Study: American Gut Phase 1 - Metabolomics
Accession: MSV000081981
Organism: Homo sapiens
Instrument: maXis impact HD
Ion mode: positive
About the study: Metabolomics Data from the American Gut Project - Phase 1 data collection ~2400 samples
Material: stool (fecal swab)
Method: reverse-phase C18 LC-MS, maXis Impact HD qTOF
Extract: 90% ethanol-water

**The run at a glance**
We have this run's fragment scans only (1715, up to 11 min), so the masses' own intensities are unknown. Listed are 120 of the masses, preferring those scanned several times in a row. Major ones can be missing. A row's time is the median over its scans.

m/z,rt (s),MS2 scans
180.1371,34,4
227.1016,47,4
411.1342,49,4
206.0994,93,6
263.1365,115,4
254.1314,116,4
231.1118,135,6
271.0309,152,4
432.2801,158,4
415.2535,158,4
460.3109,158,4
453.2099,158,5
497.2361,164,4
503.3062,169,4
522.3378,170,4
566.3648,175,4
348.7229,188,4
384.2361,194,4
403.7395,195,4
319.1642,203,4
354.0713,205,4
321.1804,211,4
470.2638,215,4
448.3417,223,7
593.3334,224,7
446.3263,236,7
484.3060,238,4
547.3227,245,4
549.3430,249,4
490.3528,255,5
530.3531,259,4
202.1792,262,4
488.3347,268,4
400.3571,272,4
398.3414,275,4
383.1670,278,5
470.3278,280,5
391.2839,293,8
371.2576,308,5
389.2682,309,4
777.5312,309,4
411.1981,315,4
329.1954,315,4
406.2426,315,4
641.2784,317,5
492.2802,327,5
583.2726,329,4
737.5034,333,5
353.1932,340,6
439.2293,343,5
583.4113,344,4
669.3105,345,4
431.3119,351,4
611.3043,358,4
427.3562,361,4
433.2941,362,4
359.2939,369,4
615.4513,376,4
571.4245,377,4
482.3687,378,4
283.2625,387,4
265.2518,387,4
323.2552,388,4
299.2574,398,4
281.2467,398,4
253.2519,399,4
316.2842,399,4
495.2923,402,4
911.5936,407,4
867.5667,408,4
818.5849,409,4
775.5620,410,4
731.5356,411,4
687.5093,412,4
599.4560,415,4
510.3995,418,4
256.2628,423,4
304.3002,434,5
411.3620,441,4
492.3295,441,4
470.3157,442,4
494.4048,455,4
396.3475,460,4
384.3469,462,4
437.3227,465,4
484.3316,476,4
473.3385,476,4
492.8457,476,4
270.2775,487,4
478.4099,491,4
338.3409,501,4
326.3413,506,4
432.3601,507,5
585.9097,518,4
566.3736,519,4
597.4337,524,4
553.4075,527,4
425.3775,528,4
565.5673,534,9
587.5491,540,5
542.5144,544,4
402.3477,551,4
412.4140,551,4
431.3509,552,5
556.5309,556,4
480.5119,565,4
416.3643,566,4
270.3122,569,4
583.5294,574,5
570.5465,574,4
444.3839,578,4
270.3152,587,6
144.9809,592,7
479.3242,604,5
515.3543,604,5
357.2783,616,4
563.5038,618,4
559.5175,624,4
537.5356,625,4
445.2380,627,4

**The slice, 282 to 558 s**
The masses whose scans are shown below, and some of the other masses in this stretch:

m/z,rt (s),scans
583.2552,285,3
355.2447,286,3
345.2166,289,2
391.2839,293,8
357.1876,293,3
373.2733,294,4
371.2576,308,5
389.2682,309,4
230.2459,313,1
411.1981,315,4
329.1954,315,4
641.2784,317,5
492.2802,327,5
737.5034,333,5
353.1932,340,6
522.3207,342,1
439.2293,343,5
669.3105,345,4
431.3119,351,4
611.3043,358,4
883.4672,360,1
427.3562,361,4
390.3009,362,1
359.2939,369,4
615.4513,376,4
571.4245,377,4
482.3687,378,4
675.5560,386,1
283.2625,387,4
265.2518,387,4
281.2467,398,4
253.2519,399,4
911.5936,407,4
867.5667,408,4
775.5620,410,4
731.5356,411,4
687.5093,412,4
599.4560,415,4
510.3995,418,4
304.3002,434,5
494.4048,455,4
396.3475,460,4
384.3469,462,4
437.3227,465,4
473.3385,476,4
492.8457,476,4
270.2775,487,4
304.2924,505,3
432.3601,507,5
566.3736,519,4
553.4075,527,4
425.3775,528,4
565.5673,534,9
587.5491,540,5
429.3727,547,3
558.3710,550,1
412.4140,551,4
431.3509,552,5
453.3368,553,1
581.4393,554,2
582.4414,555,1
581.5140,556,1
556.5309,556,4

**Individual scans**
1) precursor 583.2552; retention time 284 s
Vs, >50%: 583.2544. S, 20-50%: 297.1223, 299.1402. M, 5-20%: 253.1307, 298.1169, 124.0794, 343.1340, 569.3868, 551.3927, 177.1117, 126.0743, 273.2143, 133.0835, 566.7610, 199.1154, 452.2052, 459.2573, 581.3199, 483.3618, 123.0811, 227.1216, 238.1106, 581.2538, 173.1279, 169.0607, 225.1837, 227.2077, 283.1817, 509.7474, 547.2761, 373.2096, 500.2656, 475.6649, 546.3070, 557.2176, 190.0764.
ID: Ion C33H35N4O6+, likely [M+H]+ of C33H34N4O6; structure open.
Annotated peaks: 583.2544: C33H35N4O6+ precursor | 452.2052: C26H30NO6+ (loss of C7H5N3) | 373.2096: C21H29N2O4+ | 343.1340: C26H17N+• | 299.1402: C22H19O+ | 298.1169: C16H16N3O3+ | 297.1223: C17H17N2O3+ | 253.1307: C16H17N2O+ | 227.1216: C7H19N2O6+ | 225.1837: C14H25O2+ | 190.0764: C15H10+• | 173.1279: C8H17N2O2+

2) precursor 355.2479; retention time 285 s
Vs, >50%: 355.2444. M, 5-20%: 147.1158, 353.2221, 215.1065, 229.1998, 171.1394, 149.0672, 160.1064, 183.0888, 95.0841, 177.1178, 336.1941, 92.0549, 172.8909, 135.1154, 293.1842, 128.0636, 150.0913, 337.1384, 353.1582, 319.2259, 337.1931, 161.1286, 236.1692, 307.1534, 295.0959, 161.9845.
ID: Ion formula probably C18H36NaO5+. Another ion of the same compound would help confirm this.

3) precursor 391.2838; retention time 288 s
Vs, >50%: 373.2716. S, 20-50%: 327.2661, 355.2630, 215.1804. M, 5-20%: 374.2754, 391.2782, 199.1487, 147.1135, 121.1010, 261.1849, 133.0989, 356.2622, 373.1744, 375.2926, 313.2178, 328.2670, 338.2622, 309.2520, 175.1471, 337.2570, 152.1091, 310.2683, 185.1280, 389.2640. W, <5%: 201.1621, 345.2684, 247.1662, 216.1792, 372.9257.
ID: Ion formula probably C24H39O4+. This scan alone may not settle the call.
Annotated peaks: 391.2782: C24H39O4+ precursor | 373.2716: C24H37O3+ (loss of H2O) | 327.2661: C23H35O+ (loss of CH2O2 + H2O) | 247.1662: C16H23O2+ (loss of C8H16O2) | 201.1621: C15H21+ (loss of C9H18O4) | 175.1471: C13H19+ | 121.1010: C9H13+

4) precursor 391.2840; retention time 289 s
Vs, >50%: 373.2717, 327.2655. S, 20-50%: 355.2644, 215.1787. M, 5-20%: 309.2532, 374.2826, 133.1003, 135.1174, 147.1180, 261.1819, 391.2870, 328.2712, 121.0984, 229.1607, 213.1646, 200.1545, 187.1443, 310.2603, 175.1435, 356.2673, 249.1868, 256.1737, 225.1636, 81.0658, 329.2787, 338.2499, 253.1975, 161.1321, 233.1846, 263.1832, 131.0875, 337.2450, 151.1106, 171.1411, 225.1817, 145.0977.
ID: Ion formula probably C24H39O4+. This scan alone may not settle the call.
Annotated peaks: 373.2717: C24H37O3+ (loss of H2O) | 327.2655: C23H35O+ (loss of CH2O2 + H2O) | 261.1819: C17H25O2+ (loss of C7H14O2) | 215.1787: C16H23+ (loss of C8H16O4) | 161.1321: C12H17+ | 151.1106: C10H15O+ | 133.1003: C10H13+

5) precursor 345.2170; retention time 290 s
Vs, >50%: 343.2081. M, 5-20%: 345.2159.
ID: Ion formula probably C20H29N2O3+. This scan alone may not settle the call. Some main peaks are unassigned, so the spectrum may be mixed.

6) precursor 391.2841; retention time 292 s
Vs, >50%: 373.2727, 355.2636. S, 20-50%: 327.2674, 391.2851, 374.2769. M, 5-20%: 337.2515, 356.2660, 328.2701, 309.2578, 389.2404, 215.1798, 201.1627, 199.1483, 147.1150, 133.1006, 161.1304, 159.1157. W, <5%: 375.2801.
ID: [M+H]+ of C24H38O4; best candidate, uncertain: 12-Ketolithocholic acid, CC(CCC(=O)O)C1CCC2C3CCC4CC(O)CCC4(C)C3CC(=O)C12C.
Annotated peaks: 391.2851: C24H39O4+ precursor | 373.2727: C24H37O3+ (loss of H2O) | 337.2515: C24H33O+ (loss of 3 H2O) | 327.2674: C23H35O+ (loss of CH2O2 + H2O) | 201.1627: C15H21+ (loss of C9H18O4) | 161.1304: C12H17+ | 159.1157: C12H15+ | 147.1150: C11H15+ | 133.1006: C10H13+
Structure candidates for C24H38O4 [M+H]+, most likely first: 12-Ketolithocholic acid, CC(CCC(=O)O)C1CCC2C3CCC4CC(O)CCC4(C)C3CC(=O)C12C, p=0.58 | CC(CCC(=O)O)C1CCC2C3CCC4CCCCC4(C)C3C(=O)C(O)C12C, p=0.07 | 3beta-Hydroxy-11-oxo-5beta-cholan-24-oic Acid, CC(CCC(=O)O)C1CCC2C3CCC4CC(O)CCC4(C)C3C(=O)CC12C, p=0.04 | 3a,7k-chenodeoxy-cholic-acid, CC(CCC(=O)O)C1CCC2C3C(=O)CC4CC(O)CCC4(C)C3CCC12C, p=0.04 | 7beta-Hydroxy-12-oxo-5beta-cholan-24-oic Acid, CC(CCC(=O)O)C1CCC2C3C(O)CC4CCCCC4(C)C3CC(=O)C12C, p=0.04 | something else, p=0.23

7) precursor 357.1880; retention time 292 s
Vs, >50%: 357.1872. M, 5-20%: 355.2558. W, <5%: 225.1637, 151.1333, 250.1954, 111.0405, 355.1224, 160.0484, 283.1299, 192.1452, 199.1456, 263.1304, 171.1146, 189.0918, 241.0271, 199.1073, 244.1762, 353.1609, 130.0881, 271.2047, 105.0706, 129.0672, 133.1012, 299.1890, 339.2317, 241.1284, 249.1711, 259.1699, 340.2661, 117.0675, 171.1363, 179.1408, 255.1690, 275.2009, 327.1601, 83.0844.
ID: Small ions: 133.1012 C10H13+, 83.0844 C6H11+. No confident formula. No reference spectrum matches.

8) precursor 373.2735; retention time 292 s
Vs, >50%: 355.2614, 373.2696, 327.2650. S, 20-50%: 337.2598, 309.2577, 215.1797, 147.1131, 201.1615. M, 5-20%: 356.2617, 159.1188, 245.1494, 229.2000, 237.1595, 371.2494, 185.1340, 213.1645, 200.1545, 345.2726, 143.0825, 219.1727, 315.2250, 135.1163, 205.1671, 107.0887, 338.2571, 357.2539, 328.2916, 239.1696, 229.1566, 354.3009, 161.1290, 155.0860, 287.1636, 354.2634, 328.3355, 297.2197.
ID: Elutes with scan 6, and together they fit one molecule, C24H38O4, as [M+H]+ there and [M+H-H2O]+ here. That would make the ion C24H37O3+.

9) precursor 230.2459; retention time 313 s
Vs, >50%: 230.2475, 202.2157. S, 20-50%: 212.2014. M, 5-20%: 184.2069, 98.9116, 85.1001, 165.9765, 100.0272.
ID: Ion C14H32NO+, likely [M+H]+ of C14H31NO; structure open.
Annotated peaks: 230.2475: C14H32NO+ precursor | 202.2157: C12H28NO+ (loss of C2H4) | 85.1001: C6H13+ (loss of C8H19NO)

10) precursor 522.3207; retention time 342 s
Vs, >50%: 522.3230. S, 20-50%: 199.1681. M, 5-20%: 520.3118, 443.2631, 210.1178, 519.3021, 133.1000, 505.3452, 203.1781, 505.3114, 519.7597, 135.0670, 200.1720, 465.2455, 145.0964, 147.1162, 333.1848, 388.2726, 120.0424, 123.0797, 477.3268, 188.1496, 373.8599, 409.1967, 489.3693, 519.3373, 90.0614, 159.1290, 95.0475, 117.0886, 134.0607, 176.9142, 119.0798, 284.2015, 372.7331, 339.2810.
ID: Small ions: 147.1162 C11H15+, 133.1000 C10H13+, 119.0798 C4H11N2O2+. No confident formula. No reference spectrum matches.

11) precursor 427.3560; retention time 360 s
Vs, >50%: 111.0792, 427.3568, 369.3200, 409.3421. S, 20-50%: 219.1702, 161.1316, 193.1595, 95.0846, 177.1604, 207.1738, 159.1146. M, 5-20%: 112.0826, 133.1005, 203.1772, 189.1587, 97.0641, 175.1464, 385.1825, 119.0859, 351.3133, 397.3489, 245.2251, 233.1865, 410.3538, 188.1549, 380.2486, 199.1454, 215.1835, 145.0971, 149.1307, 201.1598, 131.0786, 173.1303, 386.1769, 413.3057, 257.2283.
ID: Composition C29H47O2+; not identified further.
Annotated peaks: 427.3568: C29H47O2+ precursor | 410.3538: C29H46O+• | 409.3421: C29H45O+ (loss of H2O) | 245.2251: C18H29+ (loss of C11H18O2) | 207.1738: C14H23O+ | 203.1772: C15H23+ | 188.1549: C14H20+• | 175.1464: C13H19+ | 173.1303: C13H17+ | 161.1316: C12H17+ | 149.1307: C11H17+ | 133.1005: C10H13+ | 111.0792: C7H11O+ | 97.0641: C6H9O+ | 95.0846: C7H11+

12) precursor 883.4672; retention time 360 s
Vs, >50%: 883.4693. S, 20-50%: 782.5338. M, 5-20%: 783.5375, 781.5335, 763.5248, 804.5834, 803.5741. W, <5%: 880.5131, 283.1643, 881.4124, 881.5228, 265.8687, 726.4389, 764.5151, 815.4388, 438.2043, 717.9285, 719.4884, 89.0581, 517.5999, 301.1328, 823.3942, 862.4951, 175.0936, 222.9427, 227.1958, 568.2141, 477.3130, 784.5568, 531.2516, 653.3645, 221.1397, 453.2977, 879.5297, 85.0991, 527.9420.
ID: Small ions: 89.0581 C4H9O2+. No confident formula. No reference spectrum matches.

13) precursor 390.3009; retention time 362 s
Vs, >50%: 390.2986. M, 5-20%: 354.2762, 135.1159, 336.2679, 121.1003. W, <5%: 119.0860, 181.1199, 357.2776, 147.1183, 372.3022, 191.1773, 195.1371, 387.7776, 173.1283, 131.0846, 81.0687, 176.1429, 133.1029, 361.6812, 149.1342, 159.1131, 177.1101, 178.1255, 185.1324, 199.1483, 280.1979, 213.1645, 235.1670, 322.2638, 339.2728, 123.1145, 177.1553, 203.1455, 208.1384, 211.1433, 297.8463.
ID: Composition C24H40NO3+; not identified further.
Annotated peaks: 390.2986: C24H40NO3+ precursor | 354.2762: C24H36NO+ (loss of 2 H2O) | 336.2679: C24H34N+ (loss of 3 H2O) | 235.1670: C15H23O2+ (loss of C9H17NO) | 195.1371: C12H19O2+ (loss of C12H21NO) | 191.1773: C14H23+ (loss of C10H17NO3) | 181.1199: C11H17O2+ | 176.1429: C12H18N+ | 135.1159: C10H15+ | 131.0846: C10H11+ | 121.1003: C9H13+ | 81.0687: C6H9+

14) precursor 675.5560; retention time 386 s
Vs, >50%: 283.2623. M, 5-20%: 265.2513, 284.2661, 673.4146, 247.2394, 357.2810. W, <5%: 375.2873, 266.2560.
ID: Ion formula probably C42H75O6+. This spectrum alone may not be enough to confirm it.
Annotated peaks: 375.2873: C24H39O3+ | 283.2623: C18H35O2+ | 265.2513: C18H33O+ | 247.2394: C18H31+

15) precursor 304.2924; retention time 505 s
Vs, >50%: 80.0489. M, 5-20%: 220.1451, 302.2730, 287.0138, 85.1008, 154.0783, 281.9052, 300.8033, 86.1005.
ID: Small ions: 85.1008 C6H13+, 80.0489 C5H6N+. No confident formula. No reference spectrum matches.

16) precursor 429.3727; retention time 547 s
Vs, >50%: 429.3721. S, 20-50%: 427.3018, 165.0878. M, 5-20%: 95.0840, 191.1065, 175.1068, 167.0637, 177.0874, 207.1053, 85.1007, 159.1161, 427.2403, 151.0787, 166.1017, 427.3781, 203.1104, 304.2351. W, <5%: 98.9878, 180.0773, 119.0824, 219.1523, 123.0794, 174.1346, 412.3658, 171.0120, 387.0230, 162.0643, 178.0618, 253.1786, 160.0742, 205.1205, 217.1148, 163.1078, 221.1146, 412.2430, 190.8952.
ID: Ion formula probably C29H49O2+.

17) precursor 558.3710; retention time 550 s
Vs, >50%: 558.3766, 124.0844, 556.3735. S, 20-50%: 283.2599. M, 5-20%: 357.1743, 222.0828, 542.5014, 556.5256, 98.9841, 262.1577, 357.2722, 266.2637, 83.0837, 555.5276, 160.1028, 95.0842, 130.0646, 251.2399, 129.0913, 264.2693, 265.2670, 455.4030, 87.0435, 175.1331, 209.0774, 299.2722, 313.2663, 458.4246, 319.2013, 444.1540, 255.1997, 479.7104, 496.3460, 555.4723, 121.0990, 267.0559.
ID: Small ions: 130.0646 C9H8N+, 95.0842 C7H11+, 87.0435 C4H7O2+. No confident formula. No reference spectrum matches.

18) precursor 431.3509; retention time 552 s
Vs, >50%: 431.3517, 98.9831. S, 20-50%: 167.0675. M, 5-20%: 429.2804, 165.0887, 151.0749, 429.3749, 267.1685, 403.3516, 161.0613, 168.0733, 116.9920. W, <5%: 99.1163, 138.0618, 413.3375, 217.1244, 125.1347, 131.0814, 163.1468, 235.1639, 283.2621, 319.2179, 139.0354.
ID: Ion formula probably C28H47O3+. This scan alone may not settle the call. Some main peaks are unassigned, so the spectrum may be mixed.

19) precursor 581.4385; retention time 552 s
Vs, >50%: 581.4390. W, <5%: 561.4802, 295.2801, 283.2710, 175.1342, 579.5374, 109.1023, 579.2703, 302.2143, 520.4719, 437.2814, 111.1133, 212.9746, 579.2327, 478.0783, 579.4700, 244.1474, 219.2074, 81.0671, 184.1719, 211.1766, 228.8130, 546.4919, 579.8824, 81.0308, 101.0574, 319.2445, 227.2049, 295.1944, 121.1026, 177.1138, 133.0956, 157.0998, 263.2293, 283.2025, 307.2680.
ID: Ion formula probably C32H62NaO7+. Another ion of the same compound would help confirm this.

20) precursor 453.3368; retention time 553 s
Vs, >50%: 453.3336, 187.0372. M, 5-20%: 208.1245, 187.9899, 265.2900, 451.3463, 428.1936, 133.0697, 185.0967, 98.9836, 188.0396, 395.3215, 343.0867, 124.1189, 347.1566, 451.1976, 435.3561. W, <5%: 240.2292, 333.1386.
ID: Ion formula probably C30H45O3+.

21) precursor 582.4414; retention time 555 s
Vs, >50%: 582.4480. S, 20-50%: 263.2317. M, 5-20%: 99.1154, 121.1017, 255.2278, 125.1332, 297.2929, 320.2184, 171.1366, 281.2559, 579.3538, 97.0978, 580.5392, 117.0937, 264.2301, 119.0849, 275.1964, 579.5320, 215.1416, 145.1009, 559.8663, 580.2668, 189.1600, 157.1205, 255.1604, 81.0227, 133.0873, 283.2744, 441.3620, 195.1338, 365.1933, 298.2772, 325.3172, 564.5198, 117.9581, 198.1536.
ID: Small ions: 145.1009 C11H13+, 119.0849 C9H11+, 99.1154 C7H15+. No confident formula. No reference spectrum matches.

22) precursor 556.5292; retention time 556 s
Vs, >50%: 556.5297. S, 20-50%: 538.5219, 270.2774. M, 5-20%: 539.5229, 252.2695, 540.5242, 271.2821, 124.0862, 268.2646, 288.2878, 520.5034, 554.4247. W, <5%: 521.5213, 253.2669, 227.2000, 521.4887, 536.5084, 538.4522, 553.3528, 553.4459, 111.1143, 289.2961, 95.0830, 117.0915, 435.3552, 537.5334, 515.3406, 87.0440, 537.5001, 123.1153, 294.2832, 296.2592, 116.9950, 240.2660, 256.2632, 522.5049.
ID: Composition C34H70NO4+; not identified further. This scan alone may not settle the call.

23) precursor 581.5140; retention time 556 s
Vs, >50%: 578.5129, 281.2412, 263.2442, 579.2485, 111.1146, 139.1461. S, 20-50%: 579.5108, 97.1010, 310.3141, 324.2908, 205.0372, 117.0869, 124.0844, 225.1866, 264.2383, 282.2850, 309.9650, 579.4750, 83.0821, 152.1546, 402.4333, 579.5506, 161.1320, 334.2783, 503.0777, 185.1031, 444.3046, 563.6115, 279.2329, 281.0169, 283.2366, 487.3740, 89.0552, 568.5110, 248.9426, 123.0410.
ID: Composition C36H69O5+; not identified further. This scan alone may not settle the call.

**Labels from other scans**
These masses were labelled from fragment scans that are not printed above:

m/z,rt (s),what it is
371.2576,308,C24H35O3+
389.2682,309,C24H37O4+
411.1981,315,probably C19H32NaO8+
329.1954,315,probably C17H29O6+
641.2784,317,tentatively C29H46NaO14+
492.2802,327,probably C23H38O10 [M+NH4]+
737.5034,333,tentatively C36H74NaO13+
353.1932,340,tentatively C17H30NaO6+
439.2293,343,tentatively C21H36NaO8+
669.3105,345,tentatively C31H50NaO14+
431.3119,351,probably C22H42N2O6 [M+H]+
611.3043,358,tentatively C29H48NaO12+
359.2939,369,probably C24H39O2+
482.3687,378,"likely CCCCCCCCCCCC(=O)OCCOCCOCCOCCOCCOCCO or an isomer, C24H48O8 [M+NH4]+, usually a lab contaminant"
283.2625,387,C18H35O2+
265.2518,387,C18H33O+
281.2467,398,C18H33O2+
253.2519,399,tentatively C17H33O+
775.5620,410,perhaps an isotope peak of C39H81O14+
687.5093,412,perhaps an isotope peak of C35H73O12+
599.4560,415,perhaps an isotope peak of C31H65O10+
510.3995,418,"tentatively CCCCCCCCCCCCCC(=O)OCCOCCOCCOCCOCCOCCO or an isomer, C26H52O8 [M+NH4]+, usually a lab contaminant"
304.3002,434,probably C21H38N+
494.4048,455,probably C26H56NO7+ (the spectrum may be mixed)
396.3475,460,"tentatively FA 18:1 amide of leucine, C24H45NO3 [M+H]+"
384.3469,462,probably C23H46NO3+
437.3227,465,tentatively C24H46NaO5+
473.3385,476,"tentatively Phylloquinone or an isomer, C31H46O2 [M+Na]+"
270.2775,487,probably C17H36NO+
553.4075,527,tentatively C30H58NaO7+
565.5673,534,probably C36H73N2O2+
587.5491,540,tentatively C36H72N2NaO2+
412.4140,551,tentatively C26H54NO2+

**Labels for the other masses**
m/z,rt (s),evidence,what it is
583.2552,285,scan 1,probably C33H34N4O6 [M+H]+
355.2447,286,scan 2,tentatively C18H36NaO5+
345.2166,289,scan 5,tentatively C20H29N2O3+ (the spectrum may be mixed)
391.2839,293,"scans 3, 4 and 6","tentatively 12-Ketolithocholic acid, C24H38O4 [M+H]+"
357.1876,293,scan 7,unlabelled
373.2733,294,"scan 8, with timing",probably [M+H-H2O]+ of the molecule that gives 391.2839 (tentatively 12-Ketolithocholic acid)
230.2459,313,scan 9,probably C14H31NO [M+H]+
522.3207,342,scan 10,unlabelled
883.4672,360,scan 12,unlabelled
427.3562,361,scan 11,C29H47O2+
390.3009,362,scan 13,C24H40NO3+
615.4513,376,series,"probably a PEG-type polymer or detergent, in a series 44.026 Da apart in neutral mass"
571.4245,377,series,"probably a PEG-type polymer or detergent, in a series 44.026 Da apart in neutral mass"
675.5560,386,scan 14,tentatively C42H75O6+
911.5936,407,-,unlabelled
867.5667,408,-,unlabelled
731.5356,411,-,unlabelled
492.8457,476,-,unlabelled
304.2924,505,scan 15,unlabelled
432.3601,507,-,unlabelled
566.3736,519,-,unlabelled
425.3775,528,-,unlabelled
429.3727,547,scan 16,tentatively C29H49O2+
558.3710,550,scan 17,unlabelled
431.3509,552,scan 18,tentatively C28H47O3+ (the spectrum may be mixed)
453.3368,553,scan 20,tentatively C30H45O3+
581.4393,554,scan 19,tentatively C32H62NaO7+
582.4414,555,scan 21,unlabelled
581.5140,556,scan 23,probably C36H69O5+
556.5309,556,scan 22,probably C34H70NO4+

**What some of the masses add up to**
- At 293 s, 2 masses probably come from one molecule, tentatively 12-Ketolithocholic acid (C24H38O4): 391.2839 [M+H]+ and 373.2733 [M+H-H2O]+.